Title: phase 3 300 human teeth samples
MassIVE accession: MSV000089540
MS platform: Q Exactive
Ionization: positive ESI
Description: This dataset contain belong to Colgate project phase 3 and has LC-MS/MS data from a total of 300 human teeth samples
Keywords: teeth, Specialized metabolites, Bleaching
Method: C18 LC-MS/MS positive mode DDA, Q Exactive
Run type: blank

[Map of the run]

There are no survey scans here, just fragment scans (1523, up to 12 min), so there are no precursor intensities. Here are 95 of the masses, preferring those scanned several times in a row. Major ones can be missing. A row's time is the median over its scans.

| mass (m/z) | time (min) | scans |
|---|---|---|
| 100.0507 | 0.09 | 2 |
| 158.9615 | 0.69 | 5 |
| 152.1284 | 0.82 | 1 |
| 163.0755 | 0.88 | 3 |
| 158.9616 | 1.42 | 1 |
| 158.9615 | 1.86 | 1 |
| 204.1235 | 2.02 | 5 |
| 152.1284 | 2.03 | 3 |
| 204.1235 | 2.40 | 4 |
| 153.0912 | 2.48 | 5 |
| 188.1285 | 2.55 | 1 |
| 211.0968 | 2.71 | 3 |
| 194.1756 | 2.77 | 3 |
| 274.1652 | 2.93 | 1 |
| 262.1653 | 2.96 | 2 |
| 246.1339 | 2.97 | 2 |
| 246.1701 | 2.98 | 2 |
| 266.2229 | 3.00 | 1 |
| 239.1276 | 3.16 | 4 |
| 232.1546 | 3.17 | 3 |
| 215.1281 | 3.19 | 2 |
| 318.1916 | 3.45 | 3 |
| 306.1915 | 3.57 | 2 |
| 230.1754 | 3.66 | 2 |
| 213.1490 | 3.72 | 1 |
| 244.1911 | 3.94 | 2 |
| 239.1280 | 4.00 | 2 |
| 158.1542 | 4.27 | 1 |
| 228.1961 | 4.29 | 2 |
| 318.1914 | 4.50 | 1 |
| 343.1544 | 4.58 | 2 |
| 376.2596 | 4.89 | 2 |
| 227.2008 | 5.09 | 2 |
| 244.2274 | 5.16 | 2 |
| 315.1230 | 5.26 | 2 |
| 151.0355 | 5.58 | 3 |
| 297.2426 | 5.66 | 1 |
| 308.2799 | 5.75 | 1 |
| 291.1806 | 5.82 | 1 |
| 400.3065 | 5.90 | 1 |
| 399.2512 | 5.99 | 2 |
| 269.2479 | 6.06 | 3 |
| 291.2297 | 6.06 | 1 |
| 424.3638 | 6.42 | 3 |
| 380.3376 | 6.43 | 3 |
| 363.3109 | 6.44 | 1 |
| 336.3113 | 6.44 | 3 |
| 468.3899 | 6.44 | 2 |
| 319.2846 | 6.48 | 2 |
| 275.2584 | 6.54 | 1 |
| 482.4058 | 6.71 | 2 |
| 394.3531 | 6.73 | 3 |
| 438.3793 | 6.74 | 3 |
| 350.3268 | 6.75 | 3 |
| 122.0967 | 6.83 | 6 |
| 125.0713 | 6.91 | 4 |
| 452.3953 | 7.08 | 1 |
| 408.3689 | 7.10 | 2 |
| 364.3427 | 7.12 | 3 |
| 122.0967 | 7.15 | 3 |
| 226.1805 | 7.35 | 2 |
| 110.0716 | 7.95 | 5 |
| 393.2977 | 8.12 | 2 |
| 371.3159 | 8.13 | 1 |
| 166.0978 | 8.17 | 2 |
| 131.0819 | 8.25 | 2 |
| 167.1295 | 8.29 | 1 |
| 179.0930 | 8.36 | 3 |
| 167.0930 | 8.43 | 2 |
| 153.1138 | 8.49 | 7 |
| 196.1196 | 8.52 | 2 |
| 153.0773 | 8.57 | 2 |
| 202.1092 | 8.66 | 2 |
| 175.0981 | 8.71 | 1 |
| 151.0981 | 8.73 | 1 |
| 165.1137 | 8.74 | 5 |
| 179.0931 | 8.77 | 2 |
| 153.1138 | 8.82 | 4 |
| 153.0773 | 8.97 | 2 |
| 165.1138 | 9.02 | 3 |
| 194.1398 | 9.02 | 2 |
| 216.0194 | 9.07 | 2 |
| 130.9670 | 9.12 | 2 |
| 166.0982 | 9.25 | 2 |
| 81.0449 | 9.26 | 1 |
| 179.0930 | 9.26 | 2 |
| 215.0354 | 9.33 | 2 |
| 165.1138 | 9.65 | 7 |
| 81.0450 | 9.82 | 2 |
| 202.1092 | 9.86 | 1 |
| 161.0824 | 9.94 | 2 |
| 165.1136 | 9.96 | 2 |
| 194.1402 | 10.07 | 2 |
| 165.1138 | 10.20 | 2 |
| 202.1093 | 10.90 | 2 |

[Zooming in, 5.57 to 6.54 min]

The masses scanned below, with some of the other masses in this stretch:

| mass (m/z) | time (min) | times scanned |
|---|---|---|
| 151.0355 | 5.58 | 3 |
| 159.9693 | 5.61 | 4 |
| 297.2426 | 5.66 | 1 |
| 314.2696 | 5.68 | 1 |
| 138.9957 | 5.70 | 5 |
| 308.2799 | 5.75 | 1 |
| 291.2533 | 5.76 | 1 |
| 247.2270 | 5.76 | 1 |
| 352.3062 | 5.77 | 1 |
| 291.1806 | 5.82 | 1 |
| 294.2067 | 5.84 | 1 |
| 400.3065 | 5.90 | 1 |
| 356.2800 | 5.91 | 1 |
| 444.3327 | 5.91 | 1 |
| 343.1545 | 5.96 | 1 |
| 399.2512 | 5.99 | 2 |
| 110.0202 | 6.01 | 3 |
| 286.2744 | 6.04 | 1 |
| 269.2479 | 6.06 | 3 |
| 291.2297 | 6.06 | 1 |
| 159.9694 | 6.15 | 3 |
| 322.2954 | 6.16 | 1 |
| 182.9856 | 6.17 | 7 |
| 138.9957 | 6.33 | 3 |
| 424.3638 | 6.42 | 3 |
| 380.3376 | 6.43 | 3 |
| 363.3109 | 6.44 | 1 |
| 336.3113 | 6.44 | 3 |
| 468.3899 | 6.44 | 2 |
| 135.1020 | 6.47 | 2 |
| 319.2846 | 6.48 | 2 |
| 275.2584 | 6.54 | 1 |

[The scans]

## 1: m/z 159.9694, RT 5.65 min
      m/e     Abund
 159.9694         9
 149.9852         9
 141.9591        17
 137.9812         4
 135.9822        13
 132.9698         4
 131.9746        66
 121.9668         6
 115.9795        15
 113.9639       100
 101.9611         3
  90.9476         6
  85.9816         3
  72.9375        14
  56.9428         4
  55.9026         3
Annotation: Likely inorganic or metal-containing ion. Estimated probability 0.80.

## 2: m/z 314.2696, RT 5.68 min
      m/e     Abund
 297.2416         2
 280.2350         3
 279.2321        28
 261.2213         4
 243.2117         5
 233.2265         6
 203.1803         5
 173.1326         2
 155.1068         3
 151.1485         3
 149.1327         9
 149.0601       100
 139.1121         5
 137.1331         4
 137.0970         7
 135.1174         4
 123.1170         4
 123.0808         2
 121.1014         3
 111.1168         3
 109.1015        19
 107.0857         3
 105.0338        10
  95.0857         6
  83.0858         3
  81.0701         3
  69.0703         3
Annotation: Likely formula C18H32O3 ([M+NH4]+, ion C18H36NO3+).

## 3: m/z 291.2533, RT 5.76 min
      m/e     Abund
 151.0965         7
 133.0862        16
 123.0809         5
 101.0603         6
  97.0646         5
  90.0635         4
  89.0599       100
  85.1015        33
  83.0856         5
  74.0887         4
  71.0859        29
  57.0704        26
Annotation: [M+H]+ of C16H34O4; a weak lead is 2-[2-(2-decoxyethoxy)ethoxy]ethanol, CCCCCCCCCCOCCOCCOCCO or something close to it. Estimated probability 0.53. Class: Organooxygen compounds.
Peak formulas, by exact mass: 57.0704 C4H9+ | 71.0859 C5H11+ | 83.0856 C6H11+ | 85.1015 C6H13+ | 97.0646 C6H9O+ | 101.0603 C5H9O2+ | 123.0809 C8H11O+ | 151.0965 C6H15O4+

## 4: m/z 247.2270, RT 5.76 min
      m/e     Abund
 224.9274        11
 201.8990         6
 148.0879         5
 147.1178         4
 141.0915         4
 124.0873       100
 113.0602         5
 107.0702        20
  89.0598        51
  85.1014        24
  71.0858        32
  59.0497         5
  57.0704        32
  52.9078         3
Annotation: Ion formula C14H31O3+; adduct and structure open. Estimated probability 0.99.
Peak formulas, by exact mass: 57.0704 C4H9+ | 59.0497 C3H7O+ | 71.0858 C5H11+ | 85.1014 C6H13+ | 107.0702 C4H11O3+

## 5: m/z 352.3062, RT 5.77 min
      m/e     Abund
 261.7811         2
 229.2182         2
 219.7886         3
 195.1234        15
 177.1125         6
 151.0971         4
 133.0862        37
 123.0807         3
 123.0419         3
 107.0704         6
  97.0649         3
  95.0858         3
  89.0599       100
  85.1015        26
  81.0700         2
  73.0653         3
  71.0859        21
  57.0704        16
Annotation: [M+NH4]+ of C18H38O5; a weak lead is 2-[2-[2-(2-decoxyethoxy)ethoxy]ethoxy]ethanol, CCCCCCCCCCOCCOCCOCCOCCO or something close to it. Estimated probability 0.58.
Peak formulas, by exact mass: 57.0704 C4H9+ | 71.0859 C5H11+ | 85.1015 C6H13+ | 107.0704 C4H11O3+ | 195.1234 C8H19O5+

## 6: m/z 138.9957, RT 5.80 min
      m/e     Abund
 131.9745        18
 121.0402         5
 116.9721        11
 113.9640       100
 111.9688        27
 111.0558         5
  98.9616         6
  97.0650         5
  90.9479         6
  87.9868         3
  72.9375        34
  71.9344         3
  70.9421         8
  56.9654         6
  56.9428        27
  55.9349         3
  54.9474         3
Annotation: Likely inorganic or metal-containing ion. Estimated probability 0.80.

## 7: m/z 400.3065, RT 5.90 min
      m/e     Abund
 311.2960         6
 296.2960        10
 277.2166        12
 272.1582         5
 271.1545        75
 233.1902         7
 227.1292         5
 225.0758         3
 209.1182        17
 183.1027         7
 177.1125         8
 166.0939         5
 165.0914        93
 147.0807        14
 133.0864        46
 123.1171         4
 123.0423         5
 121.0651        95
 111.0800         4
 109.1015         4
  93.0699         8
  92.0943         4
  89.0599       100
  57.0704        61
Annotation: [M+NH4]+ of C22H38O5, probably Triton X-45(n=4), CC(C)(C)CC(C)(C)c1ccc(OCCOCCOCCOCCO)cc1. Estimated probability 0.79.
Peak formulas, by exact mass: 57.0704 C4H9+ | 93.0699 C7H9+ | 109.1015 C8H13+ | 121.0651 C8H9O+ | 123.1171 C9H15+ | 147.0807 C10H11O+ | 165.0914 C10H13O2+ | 183.1027 C10H15O3+ | 209.1182 C12H17O3+ | 227.1292 C12H19O4+ | 271.1545 C14H23O5+ | 296.2960 C19H38NO+ | 311.2960 C20H39O2+ (C2H3NO3 lost)
Possible structures for C22H38O5 [M+NH4]+ (probability): 0.79 Triton X-45(n=4), CC(C)(C)CC(C)(C)c1ccc(OCCOCCOCCOCCO)cc1 | 0.21 none of these

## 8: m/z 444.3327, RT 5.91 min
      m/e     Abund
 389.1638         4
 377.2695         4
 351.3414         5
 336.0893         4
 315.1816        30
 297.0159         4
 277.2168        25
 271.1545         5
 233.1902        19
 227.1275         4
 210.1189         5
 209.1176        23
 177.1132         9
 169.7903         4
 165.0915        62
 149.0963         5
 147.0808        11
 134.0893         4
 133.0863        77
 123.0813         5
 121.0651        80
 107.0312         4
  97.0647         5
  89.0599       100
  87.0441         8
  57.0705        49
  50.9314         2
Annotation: [M+NH4]+ of C24H42O6, probably CC(C)(C)CC(C)(C)c1ccc(OCCOCCOCCOCCOCCO)cc1. Estimated probability 0.75. Class: Benzene and substituted derivatives.
Peak formulas, by exact mass: 57.0705 C4H9+ | 87.0441 C4H7O2+ | 97.0647 C6H9O+ | 121.0651 C8H9O+ | 123.0813 C8H11O+ | 147.0808 C10H11O+ | 149.0963 C10H13O+ | 165.0915 C10H13O2+ | 209.1176 C12H17O3+ | 227.1275 C12H19O4+ | 233.1902 C16H25O+ | 271.1545 C14H23O5+ | 315.1816 C16H27O6+
Possible structures for C24H42O6 [M+NH4]+ (probability): 0.75 CC(C)(C)CC(C)(C)c1ccc(OCCOCCOCCOCCOCCO)cc1 | 0.25 none of these

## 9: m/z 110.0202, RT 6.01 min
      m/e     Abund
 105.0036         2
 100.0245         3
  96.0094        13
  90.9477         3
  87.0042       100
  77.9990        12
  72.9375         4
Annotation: Likely inorganic or metal-containing ion. Estimated probability 0.92.

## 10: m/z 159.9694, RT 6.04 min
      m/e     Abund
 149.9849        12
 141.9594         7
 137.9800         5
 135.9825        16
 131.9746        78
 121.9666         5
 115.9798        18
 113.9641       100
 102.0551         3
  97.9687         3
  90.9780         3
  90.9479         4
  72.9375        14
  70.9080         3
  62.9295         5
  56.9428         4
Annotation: Likely inorganic or metal-containing ion. Estimated probability 0.80.

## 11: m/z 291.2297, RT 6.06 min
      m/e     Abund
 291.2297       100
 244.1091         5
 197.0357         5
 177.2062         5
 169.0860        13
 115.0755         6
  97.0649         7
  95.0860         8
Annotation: Ion formula C17H32NaO2+; adduct and structure open. Another ion of the same compound would help confirm this.

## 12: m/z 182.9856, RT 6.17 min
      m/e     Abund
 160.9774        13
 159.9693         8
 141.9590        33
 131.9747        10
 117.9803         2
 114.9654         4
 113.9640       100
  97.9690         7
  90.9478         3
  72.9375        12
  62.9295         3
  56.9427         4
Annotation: Likely inorganic or metal-containing ion. Estimated probability 0.80.

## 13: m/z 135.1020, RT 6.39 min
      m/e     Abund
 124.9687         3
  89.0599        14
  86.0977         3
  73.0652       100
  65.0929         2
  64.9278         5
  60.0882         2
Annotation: [M+H]+ of C6H14O3; a weak lead is 2-(2-Ethoxyethoxy)ethanol, CCOCCOCCO or something close to it. Estimated probability 0.53. Class: Organooxygen compounds.
Peak formulas, by exact mass: 73.0652 C4H9O+ (C2H6O2 lost) | 89.0599 C4H9O2+ (C2H6O lost)
Possible structures for C6H14O3 [M+H]+ (probability): 0.47 2-(2-Ethoxyethoxy)ethanol, CCOCCOCCO | 0.53 none of these

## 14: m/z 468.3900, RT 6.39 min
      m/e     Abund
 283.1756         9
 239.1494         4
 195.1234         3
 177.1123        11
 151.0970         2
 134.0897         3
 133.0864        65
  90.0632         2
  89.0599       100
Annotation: Likely formula C24H50O7 ([M+NH4]+, ion C24H54NO7+). Estimated probability 0.89.
Peak formulas, by exact mass: 239.1494 C10H23O6+ | 283.1756 C12H27O7+
Possible structures for C24H50O7 [M+NH4]+ (probability): 0.15 Hexaethylene glycol monododecyl ether, CCCCCCCCCCCCOCCOCCOCCOCCOCCOCCO | 0.05 CCCCCCCCCCC(C)OCCOCCOCCOCCOCCOCCO (in silico) | 0.04 CCCCCCCC(CCCC)OCCOCCOCCOCCOCCOCCO | 0.76 none of these

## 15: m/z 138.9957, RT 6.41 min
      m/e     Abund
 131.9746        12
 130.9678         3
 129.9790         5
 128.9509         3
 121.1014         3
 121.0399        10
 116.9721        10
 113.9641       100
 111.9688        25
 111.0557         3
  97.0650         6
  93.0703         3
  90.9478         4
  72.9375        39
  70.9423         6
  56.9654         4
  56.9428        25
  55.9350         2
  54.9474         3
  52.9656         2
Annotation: Likely inorganic or metal-containing ion. Estimated probability 0.80.

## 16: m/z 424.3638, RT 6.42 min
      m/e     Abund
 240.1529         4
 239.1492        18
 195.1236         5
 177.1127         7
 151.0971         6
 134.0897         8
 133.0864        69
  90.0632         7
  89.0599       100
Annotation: Likely Laureth-5, CCCCCCCCCCCCOCCOCCOCCOCCOCCO or a close isomer (C22H46O6, [M+NH4]+). Estimated probability 0.78. Class: Organooxygen compounds.
Peak formulas, by exact mass: 151.0971 C6H15O4+ | 195.1236 C8H19O5+ | 239.1492 C10H23O6+
Possible structures for C22H46O6 [M+NH4]+ (probability): 0.49 Laureth-5, CCCCCCCCCCCCOCCOCCOCCOCCOCCO | 0.17 CCCCCCCCCCC(C)OCCOCCOCCOCCOCCO | 0.09 CCCCCCCCCC(CC)OCCOCCOCCOCCOCCO | 0.04 CCCCCCCC(CCCC)OCCOCCOCCOCCOCCO | 0.21 none of these

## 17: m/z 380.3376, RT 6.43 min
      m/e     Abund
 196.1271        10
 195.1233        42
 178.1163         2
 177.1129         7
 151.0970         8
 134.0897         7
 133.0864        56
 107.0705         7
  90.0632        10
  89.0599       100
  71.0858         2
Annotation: [M+NH4]+ of C20H42O5; a weak lead is 3,6,9,12-Tetraoxatetracosan-1-ol, CCCCCCCCCCCCOCCOCCOCCOCCO or something close to it. Estimated probability 0.69.
Peak formulas, by exact mass: 107.0705 C4H11O3+ | 151.0970 C6H15O4+ | 195.1233 C8H19O5+

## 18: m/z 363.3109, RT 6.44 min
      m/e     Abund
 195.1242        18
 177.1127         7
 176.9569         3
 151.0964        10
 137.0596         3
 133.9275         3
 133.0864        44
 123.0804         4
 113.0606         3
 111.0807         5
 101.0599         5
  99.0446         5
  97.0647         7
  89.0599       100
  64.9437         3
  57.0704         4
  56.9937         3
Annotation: Elutes with scan 17, and the two masses fit one molecule, C20H42O5, as [M+NH4]+ there and [M+H]+ here. [M+H]+ of C20H42O5; a weak lead is 3,6,9,12-Tetraoxatetracosan-1-ol, CCCCCCCCCCCCOCCOCCOCCOCCO or something close to it. Estimated probability 0.58.
Peak formulas, by exact mass: 97.0647 C6H9O+ | 99.0446 C5H7O2+ | 101.0599 C5H9O2+ | 111.0807 C7H11O+ | 123.0804 C8H11O+ | 151.0964 C6H15O4+ | 195.1242 C8H19O5+

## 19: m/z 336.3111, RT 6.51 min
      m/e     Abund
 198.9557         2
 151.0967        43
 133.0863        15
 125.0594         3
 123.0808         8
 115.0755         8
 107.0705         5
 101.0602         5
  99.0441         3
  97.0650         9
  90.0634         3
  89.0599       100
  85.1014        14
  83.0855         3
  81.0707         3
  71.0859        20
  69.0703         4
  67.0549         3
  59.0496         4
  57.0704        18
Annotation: Likely Triethylene Glycol Monododecyl Ether, CCCCCCCCCCCCOCCOCCOCCO or a close isomer (C18H38O4, [M+NH4]+). Estimated probability 0.77. Class: Organooxygen compounds.
Peak formulas, by exact mass: 57.0704 C4H9+ | 59.0496 C3H7O+ | 71.0859 C5H11+ | 85.1014 C6H13+ | 97.0650 C6H9O+ | 101.0602 C5H9O2+ | 107.0705 C4H11O3+ | 115.0755 C6H11O2+ | 123.0808 C8H11O+ | 151.0967 C6H15O4+

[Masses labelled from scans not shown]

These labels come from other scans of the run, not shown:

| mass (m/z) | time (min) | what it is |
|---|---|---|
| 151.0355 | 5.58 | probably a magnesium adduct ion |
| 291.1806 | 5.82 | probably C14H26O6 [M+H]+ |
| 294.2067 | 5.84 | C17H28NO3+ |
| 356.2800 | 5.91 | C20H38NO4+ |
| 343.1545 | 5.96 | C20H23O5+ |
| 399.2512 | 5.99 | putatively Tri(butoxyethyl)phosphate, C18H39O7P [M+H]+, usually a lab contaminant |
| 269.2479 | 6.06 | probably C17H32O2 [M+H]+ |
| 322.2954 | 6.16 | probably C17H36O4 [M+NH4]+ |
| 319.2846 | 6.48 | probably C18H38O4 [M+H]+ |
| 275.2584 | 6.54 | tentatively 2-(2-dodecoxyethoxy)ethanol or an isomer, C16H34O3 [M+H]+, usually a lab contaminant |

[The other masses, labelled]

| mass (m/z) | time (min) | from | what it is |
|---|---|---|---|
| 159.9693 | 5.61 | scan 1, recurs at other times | probably an inorganic or metal-containing ion (perhaps background, or a peak's tail) |
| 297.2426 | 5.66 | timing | probably [M+H]+ of the molecule that gives 314.2696 (C18H32O3) |
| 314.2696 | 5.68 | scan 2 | probably C18H32O3 [M+NH4]+ |
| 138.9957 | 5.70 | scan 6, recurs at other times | probably an inorganic or metal-containing ion (perhaps background, or a peak's tail) |
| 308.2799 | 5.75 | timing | probably [M+NH4]+ of the molecule that gives 291.2533 (tentatively 2-[2-(2-decoxyethoxy)ethoxy]ethanol or an isomer), usually a lab contaminant |
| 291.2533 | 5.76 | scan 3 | tentatively 2-[2-(2-decoxyethoxy)ethoxy]ethanol or an isomer, C16H34O4 [M+H]+, usually a lab contaminant |
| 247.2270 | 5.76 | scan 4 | C14H31O3+ |
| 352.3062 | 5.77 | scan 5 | tentatively 2-[2-[2-(2-decoxyethoxy)ethoxy]ethoxy]ethanol or an isomer, C18H38O5 [M+NH4]+, usually a lab contaminant |
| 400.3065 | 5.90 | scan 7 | likely Triton X-45(n=4), C22H38O5 [M+NH4]+, usually a lab contaminant |
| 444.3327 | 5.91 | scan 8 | likely CC(C)(C)CC(C)(C)c1ccc(OCCOCCOCCOCCOCCO)cc1, C24H42O6 [M+NH4]+, usually a lab contaminant |
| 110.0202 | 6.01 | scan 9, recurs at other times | probably an inorganic or metal-containing ion (perhaps background, or a peak's tail) |
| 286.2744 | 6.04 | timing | probably [M+NH4]+ of the molecule that gives 269.2479 (C17H32O2) |
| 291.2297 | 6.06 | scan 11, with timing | probably [M+Na]+ of the molecule that gives 269.2479 (C17H32O2) |
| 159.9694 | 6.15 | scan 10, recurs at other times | probably an inorganic or metal-containing ion (perhaps background, or a peak's tail) |
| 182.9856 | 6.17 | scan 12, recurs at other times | probably an inorganic or metal-containing ion (perhaps background, or a peak's tail) |
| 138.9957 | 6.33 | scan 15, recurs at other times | probably an inorganic or metal-containing ion (perhaps background, or a peak's tail) |
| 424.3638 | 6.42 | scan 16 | likely Laureth-5 or an isomer, C22H46O6 [M+NH4]+, usually a lab contaminant |
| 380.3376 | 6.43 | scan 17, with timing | probably [M+NH4]+ of the molecule that gives 363.3109 (tentatively 3,6,9,12-Tetraoxatetracosan-1-ol or an isomer), usually a lab contaminant |
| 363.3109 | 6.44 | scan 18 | tentatively 3,6,9,12-Tetraoxatetracosan-1-ol or an isomer, C20H42O5 [M+H]+, usually a lab contaminant |
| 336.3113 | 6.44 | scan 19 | likely Triethylene Glycol Monododecyl Ether or an isomer, C18H38O4 [M+NH4]+, usually a lab contaminant |
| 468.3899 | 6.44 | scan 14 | probably C24H50O7 [M+NH4]+ |
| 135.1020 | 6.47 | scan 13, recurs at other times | tentatively 2-(2-Ethoxyethoxy)ethanol or an isomer, C6H14O3 [M+H]+, usually a lab contaminant (perhaps background, or a peak's tail) |

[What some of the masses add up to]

- At 5.68 min, 2 masses probably come from one molecule, C18H32O3: 314.2696 [M+NH4]+ and 297.2426 [M+H]+.
- At 5.76 min, 2 masses probably come from one molecule, tentatively 2-[2-(2-decoxyethoxy)ethoxy]ethanol or an isomer (C16H34O4), usually a lab contaminant: 291.2533 [M+H]+ and 308.2799 [M+NH4]+.
- At 6.06 min, 3 masses probably come from one molecule, C17H32O2: 269.2479 [M+H]+, 291.2297 [M+Na]+ and 286.2744 [M+NH4]+.
- At 6.44 min, 2 masses probably come from one molecule, tentatively 3,6,9,12-Tetraoxatetracosan-1-ol or an isomer (C20H42O5), usually a lab contaminant: 363.3109 [M+H]+ and 380.3376 [M+NH4]+.